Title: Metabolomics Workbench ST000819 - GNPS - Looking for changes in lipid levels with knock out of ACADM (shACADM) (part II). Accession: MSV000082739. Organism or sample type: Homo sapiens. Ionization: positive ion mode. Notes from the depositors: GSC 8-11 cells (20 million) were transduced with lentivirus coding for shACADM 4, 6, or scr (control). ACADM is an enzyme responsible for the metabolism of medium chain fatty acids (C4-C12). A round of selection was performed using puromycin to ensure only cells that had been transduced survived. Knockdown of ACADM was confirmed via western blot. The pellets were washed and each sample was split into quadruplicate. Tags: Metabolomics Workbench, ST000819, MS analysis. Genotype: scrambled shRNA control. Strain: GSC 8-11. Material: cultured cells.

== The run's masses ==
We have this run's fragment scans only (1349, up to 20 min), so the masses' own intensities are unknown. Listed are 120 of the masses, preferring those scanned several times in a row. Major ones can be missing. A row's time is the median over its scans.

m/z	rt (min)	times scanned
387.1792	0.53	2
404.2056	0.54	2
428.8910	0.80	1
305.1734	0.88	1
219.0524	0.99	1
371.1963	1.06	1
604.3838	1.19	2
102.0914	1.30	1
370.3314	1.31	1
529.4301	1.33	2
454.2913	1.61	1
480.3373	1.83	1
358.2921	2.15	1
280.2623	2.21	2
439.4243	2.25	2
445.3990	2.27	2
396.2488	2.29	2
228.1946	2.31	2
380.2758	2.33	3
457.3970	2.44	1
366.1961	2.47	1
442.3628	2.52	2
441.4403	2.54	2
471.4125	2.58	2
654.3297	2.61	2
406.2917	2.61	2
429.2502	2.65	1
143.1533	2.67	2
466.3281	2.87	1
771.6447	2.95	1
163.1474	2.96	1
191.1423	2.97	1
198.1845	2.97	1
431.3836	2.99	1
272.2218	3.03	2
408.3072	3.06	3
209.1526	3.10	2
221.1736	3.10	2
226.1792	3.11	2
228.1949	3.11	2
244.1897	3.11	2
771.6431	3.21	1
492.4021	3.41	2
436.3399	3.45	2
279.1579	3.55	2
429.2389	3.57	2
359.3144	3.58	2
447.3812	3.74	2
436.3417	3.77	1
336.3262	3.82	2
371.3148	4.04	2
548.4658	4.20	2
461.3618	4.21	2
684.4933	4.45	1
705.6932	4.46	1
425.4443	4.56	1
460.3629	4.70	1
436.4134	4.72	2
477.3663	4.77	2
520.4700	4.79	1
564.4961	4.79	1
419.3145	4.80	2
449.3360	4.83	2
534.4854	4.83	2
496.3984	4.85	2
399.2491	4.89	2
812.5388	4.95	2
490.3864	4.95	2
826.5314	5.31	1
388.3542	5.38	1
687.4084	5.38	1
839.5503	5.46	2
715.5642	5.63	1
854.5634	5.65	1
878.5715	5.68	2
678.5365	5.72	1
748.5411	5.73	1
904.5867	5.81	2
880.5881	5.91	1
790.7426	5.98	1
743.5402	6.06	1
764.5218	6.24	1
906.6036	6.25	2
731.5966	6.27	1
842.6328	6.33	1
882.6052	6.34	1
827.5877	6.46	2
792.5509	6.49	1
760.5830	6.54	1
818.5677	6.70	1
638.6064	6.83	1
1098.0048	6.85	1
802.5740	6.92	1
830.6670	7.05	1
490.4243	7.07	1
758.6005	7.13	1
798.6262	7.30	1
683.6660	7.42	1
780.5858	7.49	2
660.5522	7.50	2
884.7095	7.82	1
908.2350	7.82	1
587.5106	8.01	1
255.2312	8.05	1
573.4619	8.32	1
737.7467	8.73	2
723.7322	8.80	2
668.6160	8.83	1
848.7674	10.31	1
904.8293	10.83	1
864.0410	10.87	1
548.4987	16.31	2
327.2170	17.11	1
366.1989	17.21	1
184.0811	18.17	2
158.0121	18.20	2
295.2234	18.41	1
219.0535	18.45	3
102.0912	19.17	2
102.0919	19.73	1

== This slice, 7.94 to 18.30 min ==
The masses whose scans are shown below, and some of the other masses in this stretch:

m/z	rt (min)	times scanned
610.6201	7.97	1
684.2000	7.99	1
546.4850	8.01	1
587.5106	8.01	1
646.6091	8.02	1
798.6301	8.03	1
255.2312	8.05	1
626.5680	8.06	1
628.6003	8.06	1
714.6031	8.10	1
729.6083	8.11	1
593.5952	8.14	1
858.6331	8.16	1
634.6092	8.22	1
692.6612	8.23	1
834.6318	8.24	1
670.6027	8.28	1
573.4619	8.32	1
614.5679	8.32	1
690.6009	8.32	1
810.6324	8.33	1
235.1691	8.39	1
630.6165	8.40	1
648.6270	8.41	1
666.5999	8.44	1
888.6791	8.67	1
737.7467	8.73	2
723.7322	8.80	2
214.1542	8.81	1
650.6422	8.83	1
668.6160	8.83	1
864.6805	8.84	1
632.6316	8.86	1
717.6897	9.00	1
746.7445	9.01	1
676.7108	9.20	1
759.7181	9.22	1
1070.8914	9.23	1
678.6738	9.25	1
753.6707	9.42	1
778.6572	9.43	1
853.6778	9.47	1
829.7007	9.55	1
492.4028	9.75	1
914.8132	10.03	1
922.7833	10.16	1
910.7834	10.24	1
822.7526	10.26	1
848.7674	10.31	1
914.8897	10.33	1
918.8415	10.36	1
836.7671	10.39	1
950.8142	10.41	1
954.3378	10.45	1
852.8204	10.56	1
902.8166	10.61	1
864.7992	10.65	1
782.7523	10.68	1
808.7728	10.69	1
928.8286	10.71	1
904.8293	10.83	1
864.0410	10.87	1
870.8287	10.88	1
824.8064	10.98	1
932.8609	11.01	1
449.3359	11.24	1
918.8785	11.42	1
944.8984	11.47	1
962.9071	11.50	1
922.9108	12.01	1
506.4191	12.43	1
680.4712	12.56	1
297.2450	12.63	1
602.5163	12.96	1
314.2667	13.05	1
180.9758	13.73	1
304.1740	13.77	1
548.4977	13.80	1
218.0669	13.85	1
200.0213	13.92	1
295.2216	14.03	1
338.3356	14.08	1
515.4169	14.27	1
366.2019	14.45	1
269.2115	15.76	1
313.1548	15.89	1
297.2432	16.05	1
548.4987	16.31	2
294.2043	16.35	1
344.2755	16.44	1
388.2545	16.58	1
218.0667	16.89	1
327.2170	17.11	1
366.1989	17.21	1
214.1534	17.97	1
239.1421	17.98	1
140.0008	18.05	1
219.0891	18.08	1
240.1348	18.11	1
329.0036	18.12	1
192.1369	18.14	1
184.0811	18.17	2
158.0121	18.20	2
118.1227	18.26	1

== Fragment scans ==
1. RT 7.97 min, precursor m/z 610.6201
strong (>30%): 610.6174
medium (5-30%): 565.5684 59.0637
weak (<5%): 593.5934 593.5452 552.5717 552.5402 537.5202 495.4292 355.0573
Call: Reads as inorganic or metal-containing ion. (p = 0.65)

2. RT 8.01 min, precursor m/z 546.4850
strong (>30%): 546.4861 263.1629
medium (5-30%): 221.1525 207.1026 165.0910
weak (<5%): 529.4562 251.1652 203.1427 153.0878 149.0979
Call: Composition C35H64NO3+; not identified further. (p = 0.99). Class: Prenol lipids.
Peaks:
  165.0910 C10H13O2+
  203.1427 C14H19O+
  221.1525 C14H21O2+
  263.1629 C16H23O3+
  546.4861 C35H64NO3+ (precursor)

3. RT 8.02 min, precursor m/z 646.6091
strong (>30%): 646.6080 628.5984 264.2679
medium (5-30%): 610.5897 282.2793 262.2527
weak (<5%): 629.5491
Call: Lipid: Cer 42:3;O2 (C42H79NO3, [M+H]+).
Peaks:
  262.2527 C18H32N+
  264.2679 C18H34N+
  282.2793 C18H36NO+
  610.5897 C42H76NO+ loss of 2 H2O
  628.5984 C42H78NO2+ loss of H2O
  646.6080 C42H80NO3+ (precursor)

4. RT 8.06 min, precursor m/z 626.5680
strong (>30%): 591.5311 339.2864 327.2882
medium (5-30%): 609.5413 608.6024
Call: [M+NH4]+ of DG 17:0_18:1, C38H72O5 (rule-based lipid annotation). Double-bond positions are not determined.
Peaks:
  327.2882 C20H39O3+
  339.2864 C21H39O3+
  591.5311 C38H71O4+ loss of H2O + NH3
  609.5413 C38H73O5+ loss of NH3

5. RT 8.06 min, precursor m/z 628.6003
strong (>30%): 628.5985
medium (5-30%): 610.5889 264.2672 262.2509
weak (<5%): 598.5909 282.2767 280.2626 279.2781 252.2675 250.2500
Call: Appears at about the same time as scan 3, and the two masses fit one molecule, C42H79NO3, as [M+H]+ there and [M+H-H2O]+ here. So this ion is probably C42H78NO2+.
Peaks:
  252.2675 C17H34N+
  262.2509 C18H32N+
  264.2672 C18H34N+
  280.2626 C18H34NO+
  282.2767 C18H36NO+
  598.5909 C41H76NO+ loss of CH2O
  610.5889 C42H76NO+ loss of H2O
  628.5985 C42H78NO2+ (precursor)

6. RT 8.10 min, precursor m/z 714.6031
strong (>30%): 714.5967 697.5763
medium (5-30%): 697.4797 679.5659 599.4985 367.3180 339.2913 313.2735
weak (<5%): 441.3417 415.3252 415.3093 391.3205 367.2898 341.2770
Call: Best ion formula, uncertain: C45H80NO5+. (p = 0.78).
Peaks:
  313.2735 C19H37O3+
  339.2913 C24H37N+•
  367.3180 C23H43O3+
  391.3205 C25H43O3+
  599.4985 C39H67O4+
  679.5659 C45H75O4+ loss of H2O + NH3
  697.5763 C45H77O5+ loss of NH3
  714.5967 C45H80NO5+ (precursor)

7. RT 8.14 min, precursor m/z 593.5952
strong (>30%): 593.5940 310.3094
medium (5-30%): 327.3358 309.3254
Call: Composition C38H77N2O2+; not identified further. (p = 1.00). Class: Fatty Acyls.
Peaks:
  309.3254 C20H41N2+
  310.3094 C20H40NO+
  327.3358 C20H43N2O+
  593.5940 C38H77N2O2+ (precursor)

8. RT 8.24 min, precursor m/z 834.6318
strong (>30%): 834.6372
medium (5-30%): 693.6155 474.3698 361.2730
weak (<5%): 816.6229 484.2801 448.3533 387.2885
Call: Ion C49H89NO7P+, likely [M+H]+ of C49H88NO7P; structure open. (p = 0.95). Class: Glycerophospholipids.
Peaks:
  361.2730 C23H37O3+
  387.2885 C25H39O3+
  448.3533 C24H51NO4P+
  474.3698 C26H53NO4P+
  484.2801 C25H43NO6P+
  693.6155 C47H81O3+
  816.6229 C49H87NO6P+ loss of H2O
  834.6372 C49H89NO7P+ (precursor)

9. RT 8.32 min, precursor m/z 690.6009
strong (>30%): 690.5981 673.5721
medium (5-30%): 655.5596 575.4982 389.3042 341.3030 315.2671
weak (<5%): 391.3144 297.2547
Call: DG 18:0_22:4, C43H76O5, [M+NH4]+; diacylglycerol by its class-specific fragments.
Peaks:
  315.2671 C22H35O+
  341.3030 C21H41O3+
  389.3042 C25H41O3+
  673.5721 C43H77O5+ loss of NH3
  690.5981 C43H80NO5+ (precursor)

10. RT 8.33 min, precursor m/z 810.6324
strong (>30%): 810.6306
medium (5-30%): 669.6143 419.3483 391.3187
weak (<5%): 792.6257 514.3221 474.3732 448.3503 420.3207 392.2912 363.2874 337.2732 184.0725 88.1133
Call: Composition C47H89NO7P+; not identified further. (p = 0.97). Class: Glycerophospholipids.
Peaks:
  184.0725 C5H15NO4P+
  337.2732 C21H37O3+
  363.2874 C23H39O3+
  391.3187 C25H43O3+
  392.2912 C20H43NO4P+
  420.3207 C22H47NO4P+
  669.6143 C45H81O3+
  792.6257 C47H87NO6P+ loss of H2O
  810.6306 C47H89NO7P+ (precursor)

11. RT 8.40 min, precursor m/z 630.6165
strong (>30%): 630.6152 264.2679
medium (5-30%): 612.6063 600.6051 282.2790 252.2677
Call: Composition C42H80NO2+; not identified further. (p = 1.00). Class: Sphingolipids.
Peaks:
  252.2677 C17H34N+
  264.2679 C18H34N+
  282.2790 C18H36NO+
  600.6051 C41H78NO+ loss of CH2O
  612.6063 C42H78NO+ loss of H2O
  630.6152 C42H80NO2+ (precursor)

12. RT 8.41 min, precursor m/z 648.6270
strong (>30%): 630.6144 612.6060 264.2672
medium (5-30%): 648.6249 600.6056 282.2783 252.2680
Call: Fragments are those of a ceramide. Mass fits Cer 18:1;O2/24:1, C42H81NO3, as [M+H]+. Double-bond positions are not determined.
Peaks:
  252.2680 C17H34N+
  264.2672 C18H34N+
  282.2783 C18H36NO+
  600.6056 C41H78NO+ loss of CH4O2
  612.6060 C42H78NO+ loss of 2 H2O
  630.6144 C42H80NO2+ loss of H2O
  648.6249 C42H82NO3+ (precursor)

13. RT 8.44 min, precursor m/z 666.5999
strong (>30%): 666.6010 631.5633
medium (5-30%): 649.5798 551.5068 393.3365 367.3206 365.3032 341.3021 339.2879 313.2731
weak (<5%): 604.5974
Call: Level 3: DG 38:2 | C41H76O5 | [M+NH4]+.
Peaks:
  313.2731 C19H37O3+
  339.2879 C21H39O3+
  341.3021 C21H41O3+
  365.3032 C23H41O3+
  367.3206 C23H43O3+
  393.3365 C25H45O3+
  551.5068 C38H65NO+•
  631.5633 C41H75O4+ loss of H2O + NH3
  666.6010 C41H80NO5+ (precursor)

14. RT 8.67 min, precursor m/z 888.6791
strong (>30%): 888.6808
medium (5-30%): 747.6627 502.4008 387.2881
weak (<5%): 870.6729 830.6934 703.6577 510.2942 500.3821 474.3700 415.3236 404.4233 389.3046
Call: A weak lead: PE O-48:7, C53H94NO7P, [M+H]+. (p = 0.58).
Peaks:
  387.2881 C25H39O3+
  389.3046 C25H41O3+
  404.4233 C28H54N+
  415.3236 C30H41N+•
  500.3821 C28H55NO4P+
  502.4008 C28H57NO4P+
  510.2942 C27H45NO6P+
  703.6577 C46H87O4+
  747.6627 C51H87O3+
  870.6729 C53H93NO6P+ loss of H2O
  888.6808 C53H95NO7P+ (precursor)

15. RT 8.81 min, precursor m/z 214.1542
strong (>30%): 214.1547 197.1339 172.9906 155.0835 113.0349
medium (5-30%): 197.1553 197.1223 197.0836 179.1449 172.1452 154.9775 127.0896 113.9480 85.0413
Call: Best ion formula, uncertain: C10H20N3O2+. The call may need more than this one scan. Much of the strong signal is not assigned to this ion.

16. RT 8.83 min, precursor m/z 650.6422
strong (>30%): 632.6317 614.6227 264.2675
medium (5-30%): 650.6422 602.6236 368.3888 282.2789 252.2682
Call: The fragments point to ceramide: Cer 18:1;O2/24:0, C42H83NO3, [M+H]+.
Peaks:
  252.2682 C17H34N+
  264.2675 C18H34N+
  282.2789 C18H36NO+
  368.3888 C24H50NO+
  602.6236 C41H80NO+ loss of CH4O2
  614.6227 C42H80NO+ loss of 2 H2O
  632.6317 C42H82NO2+ loss of H2O
  650.6422 C42H84NO3+ (precursor)

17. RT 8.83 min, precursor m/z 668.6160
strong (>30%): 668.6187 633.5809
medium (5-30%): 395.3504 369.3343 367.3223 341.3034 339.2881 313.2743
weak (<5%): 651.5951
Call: Ion C41H82NO5+, likely [M+NH4]+ of C41H78O5; structure open. (p = 0.94).
Peaks:
  313.2743 C19H37O3+
  339.2881 C21H39O3+
  341.3034 C21H41O3+
  369.3343 C23H45O3+
  395.3504 C25H47O3+
  633.5809 C41H77O4+ loss of H2O + NH3
  668.6187 C41H82NO5+ (precursor)

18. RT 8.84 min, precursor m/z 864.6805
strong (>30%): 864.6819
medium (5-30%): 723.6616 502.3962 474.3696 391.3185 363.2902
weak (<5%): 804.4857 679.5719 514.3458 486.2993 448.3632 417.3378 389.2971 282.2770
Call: Ion C51H95NO7P+, likely [M+H]+ of C51H94NO7P; structure open. (p = 0.99). Class: Glycerophospholipids.
Peaks:
  282.2770 C18H36NO+
  363.2902 C23H39O3+
  391.3185 C25H43O3+
  486.2993 C25H45NO6P+
  723.6616 C49H87O3+
  864.6819 C51H95NO7P+ (precursor)

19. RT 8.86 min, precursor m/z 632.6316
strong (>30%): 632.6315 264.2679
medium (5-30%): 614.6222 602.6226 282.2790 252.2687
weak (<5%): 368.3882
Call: Comes out with scan 16, and together they fit one molecule, C42H83NO3, as [M+H]+ there and [M+H-H2O]+ here. The ion is then C42H82NO2+.
Peaks:
  252.2687 C17H34N+
  264.2679 C18H34N+
  282.2790 C18H36NO+
  368.3882 C24H50NO+
  602.6226 C41H80NO+ loss of CH2O
  614.6222 C42H80NO+ loss of H2O
  632.6315 C42H82NO2+ (precursor)

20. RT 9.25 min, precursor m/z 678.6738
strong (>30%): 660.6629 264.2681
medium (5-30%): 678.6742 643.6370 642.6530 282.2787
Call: ceramide; Cer 18:1;O2/26:0; C44H87NO3; [M+H]+. Double-bond positions are not determined.
Peaks:
  264.2681 C18H34N+
  282.2787 C18H36NO+
  642.6530 C44H84NO+ loss of 2 H2O
  643.6370 C44H83O2+ loss of H2O + NH3
  660.6629 C44H86NO2+ loss of H2O
  678.6742 C44H88NO3+ (precursor)

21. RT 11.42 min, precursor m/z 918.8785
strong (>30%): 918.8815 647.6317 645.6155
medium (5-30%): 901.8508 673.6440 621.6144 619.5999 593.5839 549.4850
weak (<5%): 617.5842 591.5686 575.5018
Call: Best ion formula, uncertain: C59H116NO5+.
Peaks:
  549.4850 C35H65O4+
  591.5686 C39H75O3+
  593.5839 C39H77O3+
  617.5842 C41H77O3+
  619.5999 C41H79O3+
  621.6144 C41H81O3+
  645.6155 C43H81O3+
  647.6317 C43H83O3+
  673.6440 C45H85O3+
  901.8508 C59H113O5+ loss of NH3
  918.8815 C59H116NO5+ (precursor)

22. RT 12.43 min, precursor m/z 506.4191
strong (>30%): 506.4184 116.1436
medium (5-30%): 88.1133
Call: Low-mass fragments fit 116.1436 C7H18N+. Ranked ion formulas (unconfirmed): C31H56NO4+, score 0.46. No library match.

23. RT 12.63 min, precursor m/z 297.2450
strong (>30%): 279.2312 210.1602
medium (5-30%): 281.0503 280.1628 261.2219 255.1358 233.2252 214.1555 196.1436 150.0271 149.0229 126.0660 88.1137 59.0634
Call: No confident formula. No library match.

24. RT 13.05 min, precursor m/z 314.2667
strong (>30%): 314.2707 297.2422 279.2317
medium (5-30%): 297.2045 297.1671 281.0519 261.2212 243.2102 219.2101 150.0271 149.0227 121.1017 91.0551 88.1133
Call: Ranked ion formulas (unconfirmed): C18H36NO3+, score 0.66. Under C18H36NO3+: assigned ions: 297.2422 C18H33O3+, 279.2317 C18H31O2+, 261.2212 C18H29O+, 243.2102 C18H27+, 219.2101 C16H27+, 121.1017 C9H13+. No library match.

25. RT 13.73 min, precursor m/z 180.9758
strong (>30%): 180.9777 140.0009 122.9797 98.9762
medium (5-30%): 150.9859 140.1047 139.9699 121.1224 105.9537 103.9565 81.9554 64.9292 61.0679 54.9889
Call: Reads as inorganic or metal-containing ion. (p = 0.80)

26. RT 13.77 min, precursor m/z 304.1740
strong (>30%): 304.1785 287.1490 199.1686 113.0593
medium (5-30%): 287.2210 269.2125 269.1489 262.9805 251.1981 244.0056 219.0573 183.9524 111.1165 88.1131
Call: Low-mass fragments fit 111.1165 C8H15+. Ranked ion formulas (unconfirmed): C14H26NO6+, score 0.43. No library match.

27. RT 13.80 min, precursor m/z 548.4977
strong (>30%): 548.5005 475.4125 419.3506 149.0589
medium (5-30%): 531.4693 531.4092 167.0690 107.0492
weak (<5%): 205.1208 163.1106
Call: [M+NH4]+ of C35H62O3; probably Irganox 1076, CCCCCCCCCCCCCCCCCCOC(=O)CCc1cc(C(C)(C)C)c(O)c(C(C)(C)C)c1 or a near isomer. (p = 0.87). Class: Fatty Acyls.
Chance of each structure for C35H62O3 [M+NH4]+:
  Irganox 1076, CCCCCCCCCCCCCCCCCCOC(=O)CCc1cc(C(C)(C)C)c(O)c(C(C)(C)C)c1 (0.39)
  octadecyl 3-(2,3-ditert-butyl-4-hydroxyphenyl)propanoate, CCCCCCCCCCCCCCCCCCOC(=O)CCc1ccc(O)c(C(C)(C)C)c1C(C)(C)C (0.03)
  not listed (0.58)
Peaks:
  107.0492 C7H7O+
  149.0589 C9H9O2+
  163.1106 C11H15O+
  167.0690 C9H11O3+
  205.1208 C13H17O2+
  419.3506 C27H47O3+
  475.4125 C31H55O3+ loss of C4H11N
  548.5005 C35H66NO3+ (precursor)

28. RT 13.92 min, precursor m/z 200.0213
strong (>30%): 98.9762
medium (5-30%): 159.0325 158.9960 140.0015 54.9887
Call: Likely calcium adduct ion: CaC6H10NO4+. (p = 0.80)

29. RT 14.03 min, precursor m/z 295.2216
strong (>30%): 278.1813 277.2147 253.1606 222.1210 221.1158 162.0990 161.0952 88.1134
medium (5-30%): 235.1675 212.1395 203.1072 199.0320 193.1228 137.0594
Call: No confident formula. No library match.

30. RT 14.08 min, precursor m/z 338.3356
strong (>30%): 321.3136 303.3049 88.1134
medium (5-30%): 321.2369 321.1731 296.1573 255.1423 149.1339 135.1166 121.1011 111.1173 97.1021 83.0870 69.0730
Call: Low-mass fragments fit 135.1166 C10H15+, 121.1011 C9H13+, 111.1173 C8H15+. No confident formula. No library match.

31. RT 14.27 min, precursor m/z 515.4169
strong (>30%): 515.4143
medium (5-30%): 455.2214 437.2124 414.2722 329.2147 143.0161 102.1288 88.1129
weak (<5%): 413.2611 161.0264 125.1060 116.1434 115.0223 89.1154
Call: Low-mass fragments fit 125.1060 C7H13N2+, 116.1434 C7H18N+. No confident formula. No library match.

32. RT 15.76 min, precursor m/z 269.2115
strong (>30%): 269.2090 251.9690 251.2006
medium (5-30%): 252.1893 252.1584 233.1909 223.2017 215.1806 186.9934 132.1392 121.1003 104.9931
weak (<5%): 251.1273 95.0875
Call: Losses from the precursor: H2O to 251.2006. Low-mass fragments fit 121.1003 C9H13+. No confident formula. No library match.

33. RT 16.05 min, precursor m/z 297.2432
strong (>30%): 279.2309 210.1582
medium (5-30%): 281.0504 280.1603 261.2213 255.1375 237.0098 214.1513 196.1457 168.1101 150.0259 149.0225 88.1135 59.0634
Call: Losses from the precursor: 2 H2O to 261.2213. No confident formula. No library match.

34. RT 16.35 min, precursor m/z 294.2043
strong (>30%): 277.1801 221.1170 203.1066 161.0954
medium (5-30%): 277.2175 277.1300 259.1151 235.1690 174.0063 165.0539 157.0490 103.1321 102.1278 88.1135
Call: Ranked ion formulas (unconfirmed): C17H28NO3+, score 0.71. Under C17H28NO3+: peaks explained: 277.1801 C17H25O3+, 235.1690 C15H23O2+, 221.1170 C13H17O3+, 165.0539 C9H9O3+, 161.0954 C11H13O+, 102.1278 C6H16N+. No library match.

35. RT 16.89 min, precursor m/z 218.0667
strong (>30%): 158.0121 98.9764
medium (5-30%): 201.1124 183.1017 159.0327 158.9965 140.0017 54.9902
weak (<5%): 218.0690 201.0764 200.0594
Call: Likely calcium adduct ion: CaC5H17NO4Na+. (p = 0.55)

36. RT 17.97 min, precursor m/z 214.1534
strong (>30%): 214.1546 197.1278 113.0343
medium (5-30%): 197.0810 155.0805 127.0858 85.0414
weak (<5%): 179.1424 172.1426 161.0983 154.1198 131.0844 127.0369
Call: Best ion formula, uncertain: C10H20N3O2+. (p = 0.74).
Peaks:
  113.0343 C4H5N2O2+
  127.0858 C6H11N2O+ loss of C4H9NO
  155.0805 C7H11N2O2+ loss of C3H9N
  197.1278 C10H17N2O2+ loss of NH3
  214.1546 C10H20N3O2+ (precursor)

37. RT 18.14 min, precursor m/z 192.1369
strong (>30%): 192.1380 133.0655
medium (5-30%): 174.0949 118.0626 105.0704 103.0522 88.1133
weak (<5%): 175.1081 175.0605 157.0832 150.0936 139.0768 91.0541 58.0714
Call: Best ion formula, uncertain: C12H18NO+. The call may need more than this one scan.

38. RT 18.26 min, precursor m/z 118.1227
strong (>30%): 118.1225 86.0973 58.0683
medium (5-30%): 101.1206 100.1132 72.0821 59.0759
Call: Best ion formula, uncertain: C6H16NO+. Another ion of the same compound would help confirm this.

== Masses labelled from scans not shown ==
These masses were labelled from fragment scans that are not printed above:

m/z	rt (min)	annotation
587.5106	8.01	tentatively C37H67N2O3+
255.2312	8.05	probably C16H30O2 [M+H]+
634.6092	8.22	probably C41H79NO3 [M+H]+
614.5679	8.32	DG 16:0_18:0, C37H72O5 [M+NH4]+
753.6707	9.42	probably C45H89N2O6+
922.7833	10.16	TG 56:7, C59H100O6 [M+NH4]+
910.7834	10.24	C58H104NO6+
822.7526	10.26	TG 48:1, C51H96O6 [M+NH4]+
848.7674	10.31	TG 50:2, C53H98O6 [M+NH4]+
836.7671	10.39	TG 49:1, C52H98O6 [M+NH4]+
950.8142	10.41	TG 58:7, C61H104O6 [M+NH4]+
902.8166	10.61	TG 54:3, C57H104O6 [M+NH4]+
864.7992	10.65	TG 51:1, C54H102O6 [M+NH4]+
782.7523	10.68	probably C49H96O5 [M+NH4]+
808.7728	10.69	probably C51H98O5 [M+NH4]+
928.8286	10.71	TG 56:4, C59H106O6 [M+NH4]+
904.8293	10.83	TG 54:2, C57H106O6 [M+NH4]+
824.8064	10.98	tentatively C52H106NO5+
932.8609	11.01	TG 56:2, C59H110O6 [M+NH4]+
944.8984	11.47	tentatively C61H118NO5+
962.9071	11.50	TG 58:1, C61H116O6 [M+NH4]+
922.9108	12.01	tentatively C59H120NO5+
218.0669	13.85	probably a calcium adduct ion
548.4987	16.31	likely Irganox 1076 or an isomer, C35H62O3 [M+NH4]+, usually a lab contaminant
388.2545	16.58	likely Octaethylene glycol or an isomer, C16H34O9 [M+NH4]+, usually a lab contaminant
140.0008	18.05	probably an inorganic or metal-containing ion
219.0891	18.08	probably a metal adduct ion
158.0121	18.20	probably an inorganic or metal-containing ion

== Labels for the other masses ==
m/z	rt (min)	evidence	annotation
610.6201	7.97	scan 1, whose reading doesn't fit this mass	not assigned
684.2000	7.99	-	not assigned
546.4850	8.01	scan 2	C35H64NO3+
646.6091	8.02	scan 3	Cer 42:3;O2, C42H79NO3 [M+H]+
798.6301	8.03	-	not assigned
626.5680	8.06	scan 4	DG 17:0_18:1, C38H72O5 [M+NH4]+
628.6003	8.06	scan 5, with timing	probably [M+H-H2O]+ of the molecule that gives 646.6091 (Cer 42:3;O2)
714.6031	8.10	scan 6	tentatively C45H80NO5+
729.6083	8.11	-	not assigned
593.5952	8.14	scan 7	C38H77N2O2+
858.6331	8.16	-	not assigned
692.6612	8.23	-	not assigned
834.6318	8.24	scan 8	probably C49H88NO7P [M+H]+
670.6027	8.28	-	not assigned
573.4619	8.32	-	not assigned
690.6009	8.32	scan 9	DG 18:0_22:4, C43H76O5 [M+NH4]+
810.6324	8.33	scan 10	C47H89NO7P+
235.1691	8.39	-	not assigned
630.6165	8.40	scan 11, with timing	probably [M+H-H2O]+ of the molecule that gives 648.6270 (Cer 18:1;O2/24:1)
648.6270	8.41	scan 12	Cer 18:1;O2/24:1, C42H81NO3 [M+H]+
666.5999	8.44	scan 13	DG 38:2, C41H76O5 [M+NH4]+
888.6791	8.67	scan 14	tentatively PE O-48:7, C53H94NO7P [M+H]+
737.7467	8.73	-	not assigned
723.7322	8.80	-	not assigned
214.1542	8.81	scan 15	tentatively C10H20N3O2+ (the spectrum may be mixed)
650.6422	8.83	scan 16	Cer 18:1;O2/24:0, C42H83NO3 [M+H]+
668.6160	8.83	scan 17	probably C41H78O5 [M+NH4]+
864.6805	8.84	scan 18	probably C51H94NO7P [M+H]+
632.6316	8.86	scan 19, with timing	probably [M+H-H2O]+ of the molecule that gives 650.6422 (Cer 18:1;O2/24:0)
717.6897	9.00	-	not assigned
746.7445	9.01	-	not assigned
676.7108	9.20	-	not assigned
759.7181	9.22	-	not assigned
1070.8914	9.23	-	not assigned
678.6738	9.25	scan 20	Cer 18:1;O2/26:0, C44H87NO3 [M+H]+
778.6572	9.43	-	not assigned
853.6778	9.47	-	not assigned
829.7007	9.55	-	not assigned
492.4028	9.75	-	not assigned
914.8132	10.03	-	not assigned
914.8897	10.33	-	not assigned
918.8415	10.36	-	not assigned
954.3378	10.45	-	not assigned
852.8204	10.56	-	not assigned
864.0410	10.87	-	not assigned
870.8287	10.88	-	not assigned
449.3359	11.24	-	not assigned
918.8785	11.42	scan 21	tentatively C59H116NO5+
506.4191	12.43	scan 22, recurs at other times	not assigned (perhaps background, or a peak's tail)
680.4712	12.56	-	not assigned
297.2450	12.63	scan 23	not assigned
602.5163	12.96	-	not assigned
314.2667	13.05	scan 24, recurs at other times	not assigned (perhaps background, or a peak's tail)
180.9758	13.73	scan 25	probably an inorganic or metal-containing ion
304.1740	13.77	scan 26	not assigned
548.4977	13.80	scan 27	likely Irganox 1076 or an isomer, C35H62O3 [M+NH4]+, usually a lab contaminant
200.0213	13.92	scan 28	probably a calcium adduct ion
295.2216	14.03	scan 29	not assigned
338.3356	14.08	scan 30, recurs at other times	not assigned (perhaps background, or a peak's tail)
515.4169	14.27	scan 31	not assigned
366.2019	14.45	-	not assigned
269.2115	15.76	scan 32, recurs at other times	not assigned (perhaps background, or a peak's tail)
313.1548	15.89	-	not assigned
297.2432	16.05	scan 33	not assigned
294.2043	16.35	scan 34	not assigned
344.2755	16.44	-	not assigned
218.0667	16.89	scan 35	probably a calcium adduct ion
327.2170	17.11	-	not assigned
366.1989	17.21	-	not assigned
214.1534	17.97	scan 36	tentatively C10H20N3O2+
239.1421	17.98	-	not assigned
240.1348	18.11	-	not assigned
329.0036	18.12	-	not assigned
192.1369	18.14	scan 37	tentatively C12H18NO+
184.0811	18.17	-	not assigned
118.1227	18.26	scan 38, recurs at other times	tentatively C6H16NO+ (perhaps background, or a peak's tail)

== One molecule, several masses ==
- At 8.02 min, 2 masses probably come from one molecule, Cer 42:3;O2 (C42H79NO3): 646.6091 [M+H]+ and 628.6003 [M+H-H2O]+.
- At 8.41 min, 2 masses probably come from one molecule, Cer 18:1;O2/24:1 (C42H81NO3): 648.6270 [M+H]+ and 630.6165 [M+H-H2O]+.
- At 8.83 min, 2 masses probably come from one molecule, Cer 18:1;O2/24:0 (C42H83NO3): 650.6422 [M+H]+ and 632.6316 [M+H-H2O]+.